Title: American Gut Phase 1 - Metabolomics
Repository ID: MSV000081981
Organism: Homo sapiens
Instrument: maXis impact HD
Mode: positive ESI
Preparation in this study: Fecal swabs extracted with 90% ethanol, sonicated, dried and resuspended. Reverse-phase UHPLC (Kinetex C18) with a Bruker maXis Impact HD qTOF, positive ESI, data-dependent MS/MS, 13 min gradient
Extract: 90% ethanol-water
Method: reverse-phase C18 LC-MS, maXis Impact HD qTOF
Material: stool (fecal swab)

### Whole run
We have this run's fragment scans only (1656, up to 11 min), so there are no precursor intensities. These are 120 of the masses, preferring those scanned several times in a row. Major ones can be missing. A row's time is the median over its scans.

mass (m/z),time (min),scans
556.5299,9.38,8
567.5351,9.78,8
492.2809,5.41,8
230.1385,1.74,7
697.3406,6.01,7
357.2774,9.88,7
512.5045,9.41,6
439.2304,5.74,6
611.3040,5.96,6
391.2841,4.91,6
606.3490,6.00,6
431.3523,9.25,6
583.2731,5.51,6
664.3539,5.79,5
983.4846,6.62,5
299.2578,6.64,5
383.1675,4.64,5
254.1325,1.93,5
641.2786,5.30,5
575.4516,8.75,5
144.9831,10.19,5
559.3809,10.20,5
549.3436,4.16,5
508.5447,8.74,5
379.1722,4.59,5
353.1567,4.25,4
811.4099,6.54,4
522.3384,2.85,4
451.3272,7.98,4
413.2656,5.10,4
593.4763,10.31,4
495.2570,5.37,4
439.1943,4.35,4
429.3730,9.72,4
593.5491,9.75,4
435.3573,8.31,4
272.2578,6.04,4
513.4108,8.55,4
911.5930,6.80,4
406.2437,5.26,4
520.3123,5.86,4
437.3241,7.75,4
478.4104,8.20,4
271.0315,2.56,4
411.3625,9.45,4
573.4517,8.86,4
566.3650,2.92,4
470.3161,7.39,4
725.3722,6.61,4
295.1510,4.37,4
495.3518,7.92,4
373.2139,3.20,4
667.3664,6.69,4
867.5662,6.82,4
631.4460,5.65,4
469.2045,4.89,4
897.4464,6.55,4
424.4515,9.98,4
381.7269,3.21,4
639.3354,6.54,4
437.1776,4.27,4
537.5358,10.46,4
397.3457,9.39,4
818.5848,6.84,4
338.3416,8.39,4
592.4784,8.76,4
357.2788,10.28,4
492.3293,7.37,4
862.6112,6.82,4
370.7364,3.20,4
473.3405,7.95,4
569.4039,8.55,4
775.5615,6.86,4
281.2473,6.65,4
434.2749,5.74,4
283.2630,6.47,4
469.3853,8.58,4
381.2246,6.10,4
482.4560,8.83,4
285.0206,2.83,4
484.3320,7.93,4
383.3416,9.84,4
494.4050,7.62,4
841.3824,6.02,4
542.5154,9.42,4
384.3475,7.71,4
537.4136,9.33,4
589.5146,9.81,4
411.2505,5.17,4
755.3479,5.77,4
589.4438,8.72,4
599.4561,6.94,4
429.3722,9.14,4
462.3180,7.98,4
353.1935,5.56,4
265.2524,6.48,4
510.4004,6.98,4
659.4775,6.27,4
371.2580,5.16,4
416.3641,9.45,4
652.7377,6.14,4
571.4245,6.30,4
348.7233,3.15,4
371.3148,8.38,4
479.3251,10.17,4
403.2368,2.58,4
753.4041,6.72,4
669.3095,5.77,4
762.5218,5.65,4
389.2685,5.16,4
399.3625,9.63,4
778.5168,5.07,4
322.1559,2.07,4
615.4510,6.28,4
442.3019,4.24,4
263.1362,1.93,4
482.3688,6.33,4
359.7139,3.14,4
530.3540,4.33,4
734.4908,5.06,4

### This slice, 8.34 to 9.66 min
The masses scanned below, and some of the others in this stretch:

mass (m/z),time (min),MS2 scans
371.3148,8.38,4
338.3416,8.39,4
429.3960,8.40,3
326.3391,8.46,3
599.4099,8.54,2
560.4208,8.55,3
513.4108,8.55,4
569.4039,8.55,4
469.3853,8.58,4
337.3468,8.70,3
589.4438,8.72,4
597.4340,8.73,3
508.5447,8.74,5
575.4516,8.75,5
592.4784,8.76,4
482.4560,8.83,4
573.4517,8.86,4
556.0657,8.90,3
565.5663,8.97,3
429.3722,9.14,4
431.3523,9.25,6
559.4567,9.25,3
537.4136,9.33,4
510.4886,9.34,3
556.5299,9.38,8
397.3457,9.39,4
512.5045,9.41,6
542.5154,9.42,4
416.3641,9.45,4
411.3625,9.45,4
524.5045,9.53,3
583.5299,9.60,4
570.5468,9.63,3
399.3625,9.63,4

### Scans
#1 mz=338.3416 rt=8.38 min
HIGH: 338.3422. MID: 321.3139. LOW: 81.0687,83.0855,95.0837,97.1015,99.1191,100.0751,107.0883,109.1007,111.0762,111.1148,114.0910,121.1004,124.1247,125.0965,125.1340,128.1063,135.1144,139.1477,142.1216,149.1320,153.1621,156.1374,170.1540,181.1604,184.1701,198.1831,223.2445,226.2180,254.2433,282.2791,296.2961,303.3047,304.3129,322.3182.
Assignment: Fragments: 321.3139 C22H41O+, 303.3047 C22H39+, 128.1063 C7H14NO+, 114.0910 C6H12NO+, 97.1015 C7H13+, 83.0855 C6H11+. C22H44NO+; most likely C22H43NO as [M+H]+. No structure assigned. (p = 0.96)

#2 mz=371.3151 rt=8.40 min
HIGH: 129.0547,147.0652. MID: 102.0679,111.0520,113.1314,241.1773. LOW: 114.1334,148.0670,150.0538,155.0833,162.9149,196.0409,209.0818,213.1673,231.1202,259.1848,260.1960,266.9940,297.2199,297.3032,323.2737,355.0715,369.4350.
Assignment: Assigned product ions: 147.0652 C6H11O4+, 129.0547 C6H9O3+, 113.1314 C8H17+. Composition C22H43O4+; not identified further. (p = 0.99)

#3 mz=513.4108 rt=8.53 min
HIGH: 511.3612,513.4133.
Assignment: Tentative composition C28H58NaO6+. Another ion of the same compound would help confirm this. Much of the strong signal is not assigned to this ion.

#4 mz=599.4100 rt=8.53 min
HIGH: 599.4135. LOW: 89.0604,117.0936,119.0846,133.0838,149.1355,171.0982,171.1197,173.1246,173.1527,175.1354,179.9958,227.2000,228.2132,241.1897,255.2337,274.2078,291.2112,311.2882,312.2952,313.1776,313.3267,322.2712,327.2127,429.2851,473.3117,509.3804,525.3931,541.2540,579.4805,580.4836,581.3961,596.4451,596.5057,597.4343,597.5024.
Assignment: Precursor loses H2O to 581.3961. Low-mass fragments fit 119.0846 C9H11+, 89.0604 C4H9O2+. Often a marker: 89.0604 (polyethylene glycol unit); isomers are possible. Formula: undetermined. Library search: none.

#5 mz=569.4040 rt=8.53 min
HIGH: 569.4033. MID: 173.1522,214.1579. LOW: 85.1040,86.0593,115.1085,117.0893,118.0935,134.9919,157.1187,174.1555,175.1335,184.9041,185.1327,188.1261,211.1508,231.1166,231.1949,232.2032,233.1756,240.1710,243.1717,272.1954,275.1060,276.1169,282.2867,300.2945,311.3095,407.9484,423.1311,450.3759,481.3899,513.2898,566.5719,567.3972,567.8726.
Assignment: Tentative composition C30H58NaO8+. This scan alone may not settle the call.

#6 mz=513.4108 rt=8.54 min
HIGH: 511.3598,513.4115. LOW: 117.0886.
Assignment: Tentative composition C28H58NaO6+. Another ion of the same compound would help confirm this.

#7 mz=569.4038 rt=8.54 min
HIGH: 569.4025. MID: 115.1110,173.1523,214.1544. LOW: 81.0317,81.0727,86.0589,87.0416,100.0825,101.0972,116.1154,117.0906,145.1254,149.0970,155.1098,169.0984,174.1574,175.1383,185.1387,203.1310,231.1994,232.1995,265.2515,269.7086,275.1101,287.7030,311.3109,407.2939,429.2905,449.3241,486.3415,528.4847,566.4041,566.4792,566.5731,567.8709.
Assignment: Tentative composition C30H58NaO8+. This scan alone may not settle the call.

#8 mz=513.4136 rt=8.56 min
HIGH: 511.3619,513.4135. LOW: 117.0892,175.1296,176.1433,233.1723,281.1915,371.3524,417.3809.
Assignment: Tentative composition C28H58NaO6+. Another ion of the same compound would help confirm this.

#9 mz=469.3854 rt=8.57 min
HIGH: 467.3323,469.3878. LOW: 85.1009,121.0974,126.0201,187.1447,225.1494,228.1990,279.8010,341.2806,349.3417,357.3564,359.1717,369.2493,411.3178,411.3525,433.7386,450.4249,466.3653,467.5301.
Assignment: Tentative composition C26H54NaO5+. Another ion of the same compound would help confirm this.

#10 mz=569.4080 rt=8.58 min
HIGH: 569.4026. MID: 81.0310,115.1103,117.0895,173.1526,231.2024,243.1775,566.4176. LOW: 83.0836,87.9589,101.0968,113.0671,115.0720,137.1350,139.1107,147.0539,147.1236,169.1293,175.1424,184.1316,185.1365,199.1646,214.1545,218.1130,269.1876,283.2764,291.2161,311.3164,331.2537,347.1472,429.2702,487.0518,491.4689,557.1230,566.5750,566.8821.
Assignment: Low-mass fragments fit 147.1236 C5H15N4O+, 101.0968 C6H13O+. Formula: undetermined. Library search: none.

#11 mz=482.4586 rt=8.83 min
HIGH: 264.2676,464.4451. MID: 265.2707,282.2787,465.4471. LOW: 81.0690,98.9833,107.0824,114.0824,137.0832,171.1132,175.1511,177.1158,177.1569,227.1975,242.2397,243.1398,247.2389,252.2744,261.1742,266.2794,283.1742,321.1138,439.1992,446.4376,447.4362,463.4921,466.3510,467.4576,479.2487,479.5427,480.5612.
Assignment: Assigned ions: 464.4451 C30H58NO2+, 446.4376 C30H56NO+, 282.2787 C18H36NO+, 264.2676 C18H34N+. Lipid: Cer 18:1;O2/12:0 (C30H59NO3, [M+H]+).

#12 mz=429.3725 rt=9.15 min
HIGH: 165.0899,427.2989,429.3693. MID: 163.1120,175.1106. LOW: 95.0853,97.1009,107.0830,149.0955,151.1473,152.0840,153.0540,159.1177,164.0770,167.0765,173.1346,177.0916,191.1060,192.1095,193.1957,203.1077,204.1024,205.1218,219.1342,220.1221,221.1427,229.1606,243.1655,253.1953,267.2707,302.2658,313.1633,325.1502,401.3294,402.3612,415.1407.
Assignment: Fragment formulas: 193.1957 C14H25+, 175.1106 C12H15O+, 165.0899 C10H13O2+, 163.1120 C11H15O+. Composition C29H49O2+; not identified further. (p = 0.98)

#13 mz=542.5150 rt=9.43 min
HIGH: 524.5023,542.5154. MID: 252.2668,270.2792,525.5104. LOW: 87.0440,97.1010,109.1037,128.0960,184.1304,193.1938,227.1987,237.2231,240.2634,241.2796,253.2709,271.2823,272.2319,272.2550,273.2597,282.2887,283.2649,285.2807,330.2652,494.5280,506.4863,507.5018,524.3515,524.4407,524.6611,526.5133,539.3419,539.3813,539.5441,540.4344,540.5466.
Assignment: Peaks explained: 524.5023 C33H66NO3+, 330.2652 C18H36NO4+, 270.2792 C17H36NO+, 252.2668 C17H34N+, 97.1010 C7H13+. C33H68NO4+; most likely C33H67NO4 as [M+H]+. No structure assigned. (p = 0.96) Class: Sphingolipids.

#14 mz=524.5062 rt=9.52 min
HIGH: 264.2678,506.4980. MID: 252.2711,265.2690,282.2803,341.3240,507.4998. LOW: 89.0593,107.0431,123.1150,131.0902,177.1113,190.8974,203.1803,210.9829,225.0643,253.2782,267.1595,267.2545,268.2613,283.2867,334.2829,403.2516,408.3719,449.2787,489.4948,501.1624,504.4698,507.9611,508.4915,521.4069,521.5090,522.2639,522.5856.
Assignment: Fragment formulas: 282.2803 C18H36NO+, 264.2678 C18H34N+. Fragments are those of a ceramide. Mass fits Cer 18:1;O2/15:0, C33H65NO3, as [M+H]+. Double-bond positions are not determined.

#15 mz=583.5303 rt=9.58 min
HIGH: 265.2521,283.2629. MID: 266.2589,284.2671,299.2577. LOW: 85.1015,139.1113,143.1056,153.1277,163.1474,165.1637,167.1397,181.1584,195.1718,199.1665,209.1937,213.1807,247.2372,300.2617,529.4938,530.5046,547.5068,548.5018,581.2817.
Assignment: Assigned product ions: 547.5068 C36H67O3+, 299.2577 C18H35O3+, 283.2629 C18H35O2+, 265.2521 C18H33O+. Composition C36H71O5+; not identified further. (p = 0.99)

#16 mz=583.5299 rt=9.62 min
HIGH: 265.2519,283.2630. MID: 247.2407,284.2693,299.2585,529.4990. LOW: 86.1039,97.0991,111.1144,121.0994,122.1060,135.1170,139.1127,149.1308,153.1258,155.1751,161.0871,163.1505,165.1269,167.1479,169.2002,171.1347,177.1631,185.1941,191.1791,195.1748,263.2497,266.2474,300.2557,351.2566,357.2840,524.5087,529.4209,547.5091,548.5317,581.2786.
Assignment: Assigned ions: 283.2630 C18H35O2+, 265.2519 C18H33O+. C36H71O5+; most likely C36H70O5 as [M+H]+. No structure assigned. (p = 0.94).
Candidates for C36H70O5 [M+H]+, with the chance of each:
- 12-(12-hydroxyoctadecanoyloxy)octadecanoic acid, CCCCCCC(O)CCCCCCCCCCC(=O)OC(CCCCCC)CCCCCCCCCCC(=O)O (0.13)
- 12-(7-hydroxyoctadecanoyloxy)octadecanoic acid, CCCCCCCCCCCC(O)CCCCCC(=O)OC(CCCCCC)CCCCCCCCCCC(=O)O (0.06)
- other (0.81)

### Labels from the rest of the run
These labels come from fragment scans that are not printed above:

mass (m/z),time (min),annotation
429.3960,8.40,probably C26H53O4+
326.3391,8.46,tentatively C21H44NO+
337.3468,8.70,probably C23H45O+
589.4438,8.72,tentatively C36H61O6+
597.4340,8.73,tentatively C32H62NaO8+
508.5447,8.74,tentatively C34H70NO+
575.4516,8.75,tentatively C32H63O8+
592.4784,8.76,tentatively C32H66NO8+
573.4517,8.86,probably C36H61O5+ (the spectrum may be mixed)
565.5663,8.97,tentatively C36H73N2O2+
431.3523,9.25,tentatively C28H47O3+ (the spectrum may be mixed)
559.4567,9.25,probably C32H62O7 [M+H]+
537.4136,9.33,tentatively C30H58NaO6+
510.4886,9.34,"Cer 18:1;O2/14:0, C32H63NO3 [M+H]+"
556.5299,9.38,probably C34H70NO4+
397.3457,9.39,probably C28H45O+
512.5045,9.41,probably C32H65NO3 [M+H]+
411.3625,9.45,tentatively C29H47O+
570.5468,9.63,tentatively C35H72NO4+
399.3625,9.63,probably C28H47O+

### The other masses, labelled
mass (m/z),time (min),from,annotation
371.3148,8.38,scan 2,C22H43O4+
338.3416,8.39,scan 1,probably C22H43NO [M+H]+
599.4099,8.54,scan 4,unlabelled
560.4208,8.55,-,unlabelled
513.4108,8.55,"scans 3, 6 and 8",tentatively C28H58NaO6+ (the spectrum may be mixed)
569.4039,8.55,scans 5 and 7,tentatively C30H58NaO8+
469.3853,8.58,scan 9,tentatively C26H54NaO5+
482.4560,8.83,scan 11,"Cer 18:1;O2/12:0, C30H59NO3 [M+H]+"
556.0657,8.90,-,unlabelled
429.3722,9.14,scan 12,C29H49O2+
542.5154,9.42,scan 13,probably C33H67NO4 [M+H]+
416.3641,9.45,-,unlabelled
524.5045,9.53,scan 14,"Cer 18:1;O2/15:0, C33H65NO3 [M+H]+"
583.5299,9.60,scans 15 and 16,probably C36H70O5 [M+H]+